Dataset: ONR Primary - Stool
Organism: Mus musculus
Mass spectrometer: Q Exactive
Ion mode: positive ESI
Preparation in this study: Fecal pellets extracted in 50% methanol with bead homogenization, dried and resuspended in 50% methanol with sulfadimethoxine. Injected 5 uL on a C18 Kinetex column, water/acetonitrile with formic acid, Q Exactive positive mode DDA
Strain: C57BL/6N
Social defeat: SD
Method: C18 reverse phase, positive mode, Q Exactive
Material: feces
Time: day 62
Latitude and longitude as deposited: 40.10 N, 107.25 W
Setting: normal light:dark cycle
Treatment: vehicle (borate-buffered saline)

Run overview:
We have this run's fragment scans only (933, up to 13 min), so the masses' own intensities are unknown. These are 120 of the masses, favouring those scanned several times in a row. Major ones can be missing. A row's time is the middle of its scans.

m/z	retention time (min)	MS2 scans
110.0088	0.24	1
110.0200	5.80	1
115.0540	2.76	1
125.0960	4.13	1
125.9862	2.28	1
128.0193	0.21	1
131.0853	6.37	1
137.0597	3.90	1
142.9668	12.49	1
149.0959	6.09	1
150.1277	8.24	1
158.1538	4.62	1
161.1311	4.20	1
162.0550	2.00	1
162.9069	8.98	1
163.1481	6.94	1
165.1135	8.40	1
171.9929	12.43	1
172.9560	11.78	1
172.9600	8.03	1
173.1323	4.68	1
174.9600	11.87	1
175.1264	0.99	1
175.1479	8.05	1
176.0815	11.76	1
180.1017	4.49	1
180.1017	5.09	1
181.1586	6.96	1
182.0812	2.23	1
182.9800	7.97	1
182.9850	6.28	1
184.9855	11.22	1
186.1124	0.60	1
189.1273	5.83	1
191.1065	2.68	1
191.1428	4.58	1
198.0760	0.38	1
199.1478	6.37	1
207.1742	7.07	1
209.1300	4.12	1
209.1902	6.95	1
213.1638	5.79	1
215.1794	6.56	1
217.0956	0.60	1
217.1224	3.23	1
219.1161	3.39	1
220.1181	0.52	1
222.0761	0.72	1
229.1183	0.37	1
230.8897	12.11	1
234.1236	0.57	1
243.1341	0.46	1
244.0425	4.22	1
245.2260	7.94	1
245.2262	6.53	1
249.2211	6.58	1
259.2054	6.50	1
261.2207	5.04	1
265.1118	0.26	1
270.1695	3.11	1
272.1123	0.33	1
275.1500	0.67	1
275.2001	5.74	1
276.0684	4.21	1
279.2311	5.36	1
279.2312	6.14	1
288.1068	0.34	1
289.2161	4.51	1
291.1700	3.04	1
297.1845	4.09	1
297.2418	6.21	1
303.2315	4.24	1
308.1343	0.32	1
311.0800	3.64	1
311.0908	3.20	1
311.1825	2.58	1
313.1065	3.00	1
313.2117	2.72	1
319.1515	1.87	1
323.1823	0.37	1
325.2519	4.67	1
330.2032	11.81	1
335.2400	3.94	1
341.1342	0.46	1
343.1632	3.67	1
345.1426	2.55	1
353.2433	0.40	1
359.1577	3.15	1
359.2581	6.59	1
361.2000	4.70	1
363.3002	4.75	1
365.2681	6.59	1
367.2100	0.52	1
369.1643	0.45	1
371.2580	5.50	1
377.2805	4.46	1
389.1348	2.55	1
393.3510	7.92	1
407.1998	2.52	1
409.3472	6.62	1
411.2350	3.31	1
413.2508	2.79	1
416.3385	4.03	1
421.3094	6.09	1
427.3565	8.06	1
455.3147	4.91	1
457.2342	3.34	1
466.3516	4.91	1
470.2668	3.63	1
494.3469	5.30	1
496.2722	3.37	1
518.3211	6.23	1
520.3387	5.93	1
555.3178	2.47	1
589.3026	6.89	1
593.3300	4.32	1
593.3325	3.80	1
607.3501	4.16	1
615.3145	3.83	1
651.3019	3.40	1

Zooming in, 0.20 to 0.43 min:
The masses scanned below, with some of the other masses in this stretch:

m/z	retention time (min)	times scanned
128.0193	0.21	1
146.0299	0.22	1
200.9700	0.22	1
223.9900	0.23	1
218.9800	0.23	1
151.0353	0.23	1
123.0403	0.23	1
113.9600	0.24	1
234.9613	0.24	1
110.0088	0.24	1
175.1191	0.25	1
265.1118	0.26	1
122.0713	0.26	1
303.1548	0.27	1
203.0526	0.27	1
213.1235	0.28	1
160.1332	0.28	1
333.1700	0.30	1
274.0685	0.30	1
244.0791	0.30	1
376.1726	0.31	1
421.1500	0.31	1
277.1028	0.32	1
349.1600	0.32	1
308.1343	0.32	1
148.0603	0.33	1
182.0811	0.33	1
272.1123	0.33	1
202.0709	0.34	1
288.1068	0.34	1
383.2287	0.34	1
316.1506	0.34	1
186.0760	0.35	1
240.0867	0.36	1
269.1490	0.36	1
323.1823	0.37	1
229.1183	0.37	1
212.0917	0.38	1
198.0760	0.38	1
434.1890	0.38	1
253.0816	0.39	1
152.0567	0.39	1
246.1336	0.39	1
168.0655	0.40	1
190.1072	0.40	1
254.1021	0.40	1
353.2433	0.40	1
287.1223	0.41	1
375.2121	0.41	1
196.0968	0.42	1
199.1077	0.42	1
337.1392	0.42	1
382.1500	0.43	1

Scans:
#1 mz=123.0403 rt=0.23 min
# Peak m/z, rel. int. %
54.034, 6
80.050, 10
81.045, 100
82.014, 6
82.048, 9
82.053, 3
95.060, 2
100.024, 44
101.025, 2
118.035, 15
Likely magnesium adduct ion: MgC4H7N2O+. (p = 0.65)

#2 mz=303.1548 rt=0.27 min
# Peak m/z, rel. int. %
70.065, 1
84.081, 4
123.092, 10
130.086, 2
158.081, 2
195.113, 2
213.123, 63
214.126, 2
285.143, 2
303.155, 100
Neutral losses: C6H12O6 to 123.092. Best ion formula, uncertain: C13H23N2O6+. A better scan would help confirm this. (p = 0.72).
Chance of each structure for C13H22N2O6 [M+H]+: Palythinol, COC1=C(NC(C)CO)CC(O)(CO)CC1=NCC(=O)O, p=0.10; COC1=C(NCCO)CC(O)(CO)CC1=[N+](C)CC(=O)[O-], p=0.04; none of these, p=0.86

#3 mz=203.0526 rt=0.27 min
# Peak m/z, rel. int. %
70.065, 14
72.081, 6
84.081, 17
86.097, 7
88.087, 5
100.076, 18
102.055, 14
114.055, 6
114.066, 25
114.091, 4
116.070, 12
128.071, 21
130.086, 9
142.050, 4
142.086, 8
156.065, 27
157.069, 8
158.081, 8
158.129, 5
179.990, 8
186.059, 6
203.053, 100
No formula scored well. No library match.

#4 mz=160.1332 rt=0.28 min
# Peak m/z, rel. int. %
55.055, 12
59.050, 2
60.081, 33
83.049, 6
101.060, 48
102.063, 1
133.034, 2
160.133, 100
The ion is C8H18NO2+. (p = 1.00)

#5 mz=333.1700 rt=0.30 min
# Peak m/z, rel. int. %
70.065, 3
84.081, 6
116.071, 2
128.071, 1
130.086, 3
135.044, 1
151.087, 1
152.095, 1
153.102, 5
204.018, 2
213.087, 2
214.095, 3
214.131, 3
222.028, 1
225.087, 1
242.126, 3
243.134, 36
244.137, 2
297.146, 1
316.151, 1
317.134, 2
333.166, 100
Low-mass fragments fit 153.102 C8H13N2O+, 130.086 C6H12NO2+, 116.071 C5H10NO2+, 84.081 C5H10N+, 70.065 C4H8N+. No formula scored well. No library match.

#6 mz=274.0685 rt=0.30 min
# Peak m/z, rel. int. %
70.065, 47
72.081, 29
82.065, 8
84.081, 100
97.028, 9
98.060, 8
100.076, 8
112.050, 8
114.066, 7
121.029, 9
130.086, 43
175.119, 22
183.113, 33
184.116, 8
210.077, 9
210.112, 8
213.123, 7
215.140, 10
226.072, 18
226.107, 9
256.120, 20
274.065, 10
Best ion formula, uncertain: C12H13NNaO5+. Another ion of the same compound would help confirm this. (p = 0.61)

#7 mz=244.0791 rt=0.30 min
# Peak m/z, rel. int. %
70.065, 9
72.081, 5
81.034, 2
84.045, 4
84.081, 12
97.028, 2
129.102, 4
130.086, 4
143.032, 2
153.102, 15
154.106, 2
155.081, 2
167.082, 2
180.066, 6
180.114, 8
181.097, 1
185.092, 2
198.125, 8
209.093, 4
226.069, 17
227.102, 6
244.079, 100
Neutral losses: H2O to 226.069. Likely formula C8H15NO6 ([M+Na]+, ion C8H15NNaO6+).

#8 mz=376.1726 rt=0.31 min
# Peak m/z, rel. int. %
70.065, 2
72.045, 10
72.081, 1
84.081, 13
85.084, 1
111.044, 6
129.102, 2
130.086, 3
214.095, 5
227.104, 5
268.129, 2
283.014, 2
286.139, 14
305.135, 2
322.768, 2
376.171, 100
Best ion formula, uncertain: C15H26N3O8+. A better scan would help confirm this. (p = 0.66)

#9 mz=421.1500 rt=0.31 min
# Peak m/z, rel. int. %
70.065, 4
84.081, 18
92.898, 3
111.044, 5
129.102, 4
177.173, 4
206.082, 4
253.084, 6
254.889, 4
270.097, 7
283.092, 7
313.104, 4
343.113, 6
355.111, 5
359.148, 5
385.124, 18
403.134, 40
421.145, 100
Low-mass fragments fit 129.102 C6H13N2O+, 111.044 C6H7O2+, 84.081 C5H10N+, 70.065 C4H8N+. No formula scored well. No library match.

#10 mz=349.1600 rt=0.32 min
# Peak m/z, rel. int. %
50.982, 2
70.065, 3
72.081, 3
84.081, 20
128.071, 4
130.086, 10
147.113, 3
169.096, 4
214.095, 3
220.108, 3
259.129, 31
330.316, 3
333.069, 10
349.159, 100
Neutral losses: C6H12O6 to 169.096. Best ion formula, uncertain: C14H25N2O8+. Another ion of the same compound would help confirm this. (p = 0.71)

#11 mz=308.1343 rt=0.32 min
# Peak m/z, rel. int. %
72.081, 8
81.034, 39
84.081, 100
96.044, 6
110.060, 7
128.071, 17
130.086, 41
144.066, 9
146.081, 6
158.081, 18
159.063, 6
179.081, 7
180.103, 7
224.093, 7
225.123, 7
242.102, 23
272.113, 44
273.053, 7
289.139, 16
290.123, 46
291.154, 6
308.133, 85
Neutral losses: H2O to 290.123, 2 H2O to 272.113, C6H12O6 to 128.071. Likely formula C12H21NO8 ([M+H]+, ion C12H22NO8+). (p = 0.72)

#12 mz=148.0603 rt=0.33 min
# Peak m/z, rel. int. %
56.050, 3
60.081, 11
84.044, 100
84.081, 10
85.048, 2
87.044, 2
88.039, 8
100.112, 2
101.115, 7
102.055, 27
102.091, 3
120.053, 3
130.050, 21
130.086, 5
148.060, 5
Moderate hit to glutamic acid, NC(CCC(=O)O)C(=O)O; C5H9NO4 as [M+H]+. The formula is firmer than the structure.

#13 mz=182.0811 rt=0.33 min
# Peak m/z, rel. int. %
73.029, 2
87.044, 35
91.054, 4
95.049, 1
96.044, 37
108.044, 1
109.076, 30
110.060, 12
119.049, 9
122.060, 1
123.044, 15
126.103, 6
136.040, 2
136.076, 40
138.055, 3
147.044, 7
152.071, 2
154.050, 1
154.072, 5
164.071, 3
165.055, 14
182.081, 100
The ion is C9H12NO3+. (p = 1.00)

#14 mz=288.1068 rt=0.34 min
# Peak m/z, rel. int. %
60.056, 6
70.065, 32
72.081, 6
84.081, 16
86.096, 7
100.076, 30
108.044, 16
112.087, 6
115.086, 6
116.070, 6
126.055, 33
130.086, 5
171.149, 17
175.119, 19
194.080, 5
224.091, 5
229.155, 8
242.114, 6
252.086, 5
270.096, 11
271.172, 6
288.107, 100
Neutral losses: H2O to 270.096, CH2O2 + H2O to 224.091, C6H10O5 to 126.055, C6H12O6 to 108.044. Low-mass fragments fit 126.055 C6H8NO2+, 108.044 C6H6NO+, 100.076 C5H10NO+, 84.081 C5H10N+, 70.065 C4H8N+. Tentative formulas, best first: C12H18NO7+ 0.89. If right, neutral C12H17NO7, [M+H]+. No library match.

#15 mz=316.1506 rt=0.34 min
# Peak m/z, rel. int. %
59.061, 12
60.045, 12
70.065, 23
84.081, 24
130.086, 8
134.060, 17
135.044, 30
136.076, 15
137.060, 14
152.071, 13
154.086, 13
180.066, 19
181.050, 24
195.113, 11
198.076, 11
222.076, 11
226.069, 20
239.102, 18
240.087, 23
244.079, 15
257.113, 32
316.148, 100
Best ion formula, uncertain: C13H22N3O6+. (p = 0.54).
Chance of each structure: CC(=O)NC1C(O)C=C(C(=O)O)OC1C(N=C(C)N)C(C)O as [M+H]+, p=0.11; CC(=O)NC1C(O)CC(O)(C(=O)O)OC1C(N=C(C)N)C(C)O as [M+H-H2O]+, p=0.05; CC(=O)NC1C(CC(=N)N)C=C(C(=O)O)OC1CC(O)CO as [M+H]+, p=0.04; none of these, p=0.80

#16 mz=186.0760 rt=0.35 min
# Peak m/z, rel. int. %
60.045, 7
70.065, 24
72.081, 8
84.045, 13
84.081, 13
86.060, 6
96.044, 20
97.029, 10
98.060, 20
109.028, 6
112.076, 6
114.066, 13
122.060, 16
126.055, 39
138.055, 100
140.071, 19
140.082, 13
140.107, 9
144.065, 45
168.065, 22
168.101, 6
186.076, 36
The ion is C8H12NO4+. (p = 1.00)

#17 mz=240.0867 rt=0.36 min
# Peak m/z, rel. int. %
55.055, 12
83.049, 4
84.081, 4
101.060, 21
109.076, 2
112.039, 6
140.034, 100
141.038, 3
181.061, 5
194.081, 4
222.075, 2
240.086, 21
The ion is C11H14NO5+. (p = 1.00) Likely class: Pyridines and derivatives.

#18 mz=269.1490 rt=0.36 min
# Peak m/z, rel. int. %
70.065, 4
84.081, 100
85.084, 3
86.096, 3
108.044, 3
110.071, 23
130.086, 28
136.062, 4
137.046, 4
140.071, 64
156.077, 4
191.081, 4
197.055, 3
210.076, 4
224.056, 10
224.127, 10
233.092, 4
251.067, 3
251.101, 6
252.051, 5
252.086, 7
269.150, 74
Best ion formula, uncertain: C13H21N2O4+. Another ion of the same compound would help confirm this. (p = 0.59)

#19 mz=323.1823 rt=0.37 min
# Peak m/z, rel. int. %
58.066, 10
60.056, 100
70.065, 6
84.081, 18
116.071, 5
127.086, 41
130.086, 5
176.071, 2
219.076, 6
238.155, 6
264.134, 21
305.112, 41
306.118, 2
Low-mass fragments fit 130.086 C6H12NO2+, 127.086 C6H11N2O+, 84.081 C5H10N+, 70.065 C4H8N+, 58.066 C3H8N+. No formula scored well. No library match.

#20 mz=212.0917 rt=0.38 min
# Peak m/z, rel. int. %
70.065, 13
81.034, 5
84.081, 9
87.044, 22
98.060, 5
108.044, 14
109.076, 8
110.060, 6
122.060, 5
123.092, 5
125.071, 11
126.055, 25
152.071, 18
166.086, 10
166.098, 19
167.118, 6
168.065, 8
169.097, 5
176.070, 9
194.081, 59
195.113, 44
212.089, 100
Neutral losses: H2O to 194.081, 2 H2O to 176.070, CH2O2 to 166.086, C2H4O2 to 152.071. Low-mass fragments fit 166.098 C8H12N3O+, 152.071 C8H10NO2+, 126.055 C6H8NO2+, 108.044 C6H6NO+, 87.044 C4H7O2+. No formula scored well. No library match.

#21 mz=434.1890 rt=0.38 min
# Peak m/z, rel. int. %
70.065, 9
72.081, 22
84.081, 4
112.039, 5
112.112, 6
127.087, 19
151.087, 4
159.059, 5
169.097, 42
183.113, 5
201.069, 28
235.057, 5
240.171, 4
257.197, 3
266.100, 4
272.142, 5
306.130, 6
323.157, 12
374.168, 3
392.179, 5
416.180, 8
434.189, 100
Neutral losses: H2O to 416.180, C2H2O to 392.179. Likely formula C17H31N5O4S2 ([M+H]+, ion C17H32N5O4S2+). (p = 0.87)

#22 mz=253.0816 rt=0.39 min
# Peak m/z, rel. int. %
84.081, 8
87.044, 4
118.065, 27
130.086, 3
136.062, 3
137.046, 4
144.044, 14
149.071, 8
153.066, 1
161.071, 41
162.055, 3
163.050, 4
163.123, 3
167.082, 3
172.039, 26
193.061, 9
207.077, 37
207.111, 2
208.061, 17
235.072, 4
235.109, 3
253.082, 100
Likely formula C11H12N2O5 ([M+H]+, ion C11H13N2O5+). (p = 0.84).
Chance of each structure for C11H12N2O5 [M+H]+: 2-[(2-aminobenzoyl)amino]butanedioic acid, Nc1ccccc1C(=O)NC(CC(=O)O)C(=O)O, p=0.10; none of these, p=0.90

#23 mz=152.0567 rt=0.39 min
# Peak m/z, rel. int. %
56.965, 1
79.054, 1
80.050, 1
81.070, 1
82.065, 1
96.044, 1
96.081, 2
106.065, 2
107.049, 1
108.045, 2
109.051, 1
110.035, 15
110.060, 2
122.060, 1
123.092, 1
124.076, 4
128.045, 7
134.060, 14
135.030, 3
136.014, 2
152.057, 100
Neutral losses: NH3 to 135.030. The ion is C5H6N5O+.

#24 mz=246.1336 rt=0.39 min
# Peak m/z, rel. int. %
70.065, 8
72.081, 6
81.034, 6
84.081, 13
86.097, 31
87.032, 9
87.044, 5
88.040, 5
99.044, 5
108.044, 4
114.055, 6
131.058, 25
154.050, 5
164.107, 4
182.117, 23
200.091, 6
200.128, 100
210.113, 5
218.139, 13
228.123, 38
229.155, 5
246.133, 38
The ion is C11H20NO5+. (p = 1.00) Likely class: Carboxylic acids and derivatives.

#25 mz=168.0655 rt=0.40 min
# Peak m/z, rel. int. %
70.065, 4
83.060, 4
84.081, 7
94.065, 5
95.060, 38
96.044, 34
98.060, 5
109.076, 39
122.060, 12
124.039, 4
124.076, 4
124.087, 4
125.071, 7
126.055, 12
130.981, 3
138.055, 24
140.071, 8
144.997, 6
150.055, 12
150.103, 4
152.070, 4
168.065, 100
Neutral losses: H2O to 150.055, CH2O to 138.055, C2H2O to 126.055, CH2O2 to 122.060. Best ion formula, uncertain: C8H10NO3+. (p = 0.70)

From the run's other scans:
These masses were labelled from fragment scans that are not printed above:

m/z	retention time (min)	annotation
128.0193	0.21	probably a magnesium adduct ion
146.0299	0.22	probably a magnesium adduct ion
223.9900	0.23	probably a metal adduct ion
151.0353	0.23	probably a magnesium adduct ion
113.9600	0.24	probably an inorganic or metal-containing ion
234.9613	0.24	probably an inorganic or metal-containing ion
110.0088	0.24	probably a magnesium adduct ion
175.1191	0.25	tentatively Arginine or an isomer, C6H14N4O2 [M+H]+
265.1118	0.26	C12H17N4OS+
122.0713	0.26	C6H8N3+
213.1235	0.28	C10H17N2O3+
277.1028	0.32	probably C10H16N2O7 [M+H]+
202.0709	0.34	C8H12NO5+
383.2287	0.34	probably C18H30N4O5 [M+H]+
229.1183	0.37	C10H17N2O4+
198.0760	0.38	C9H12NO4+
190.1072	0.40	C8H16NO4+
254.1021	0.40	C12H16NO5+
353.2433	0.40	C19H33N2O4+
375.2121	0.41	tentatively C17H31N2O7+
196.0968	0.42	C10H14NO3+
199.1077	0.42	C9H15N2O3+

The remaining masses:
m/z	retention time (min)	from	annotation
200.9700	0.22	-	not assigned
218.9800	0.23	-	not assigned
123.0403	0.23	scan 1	probably a magnesium adduct ion
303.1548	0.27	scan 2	tentatively C13H23N2O6+
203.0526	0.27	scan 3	not assigned
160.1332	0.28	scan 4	C8H18NO2+
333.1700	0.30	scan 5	not assigned
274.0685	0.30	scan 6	tentatively C12H13NNaO5+
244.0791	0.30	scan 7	probably C8H15NO6 [M+Na]+
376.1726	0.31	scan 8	tentatively C15H26N3O8+
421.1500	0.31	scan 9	not assigned
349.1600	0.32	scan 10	tentatively C14H25N2O8+
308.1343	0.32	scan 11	probably C12H21NO8 [M+H]+
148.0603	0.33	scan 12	tentatively glutamic acid or an isomer, C5H9NO4 [M+H]+
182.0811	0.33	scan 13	C9H12NO3+
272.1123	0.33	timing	probably [M+H-2H2O]+ of the molecule that gives 308.1343 (C12H21NO8)
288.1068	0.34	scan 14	not assigned
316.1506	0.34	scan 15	tentatively C13H22N3O6+
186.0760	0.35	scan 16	C8H12NO4+
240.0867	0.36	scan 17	C11H14NO5+
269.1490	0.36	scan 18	tentatively C13H21N2O4+
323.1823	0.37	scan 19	not assigned
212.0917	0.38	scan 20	not assigned
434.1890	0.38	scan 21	probably C17H31N5O4S2 [M+H]+
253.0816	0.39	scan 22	probably C11H12N2O5 [M+H]+
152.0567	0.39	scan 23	probably C5H6N5O+
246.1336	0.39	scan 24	C11H20NO5+
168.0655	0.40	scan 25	tentatively C8H10NO3+
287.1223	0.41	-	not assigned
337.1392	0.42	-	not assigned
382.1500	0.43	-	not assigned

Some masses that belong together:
- At 0.32 min, 2 masses probably come from one molecule, C12H21NO8: 308.1343 [M+H]+ and 272.1123 [M+H-2H2O]+.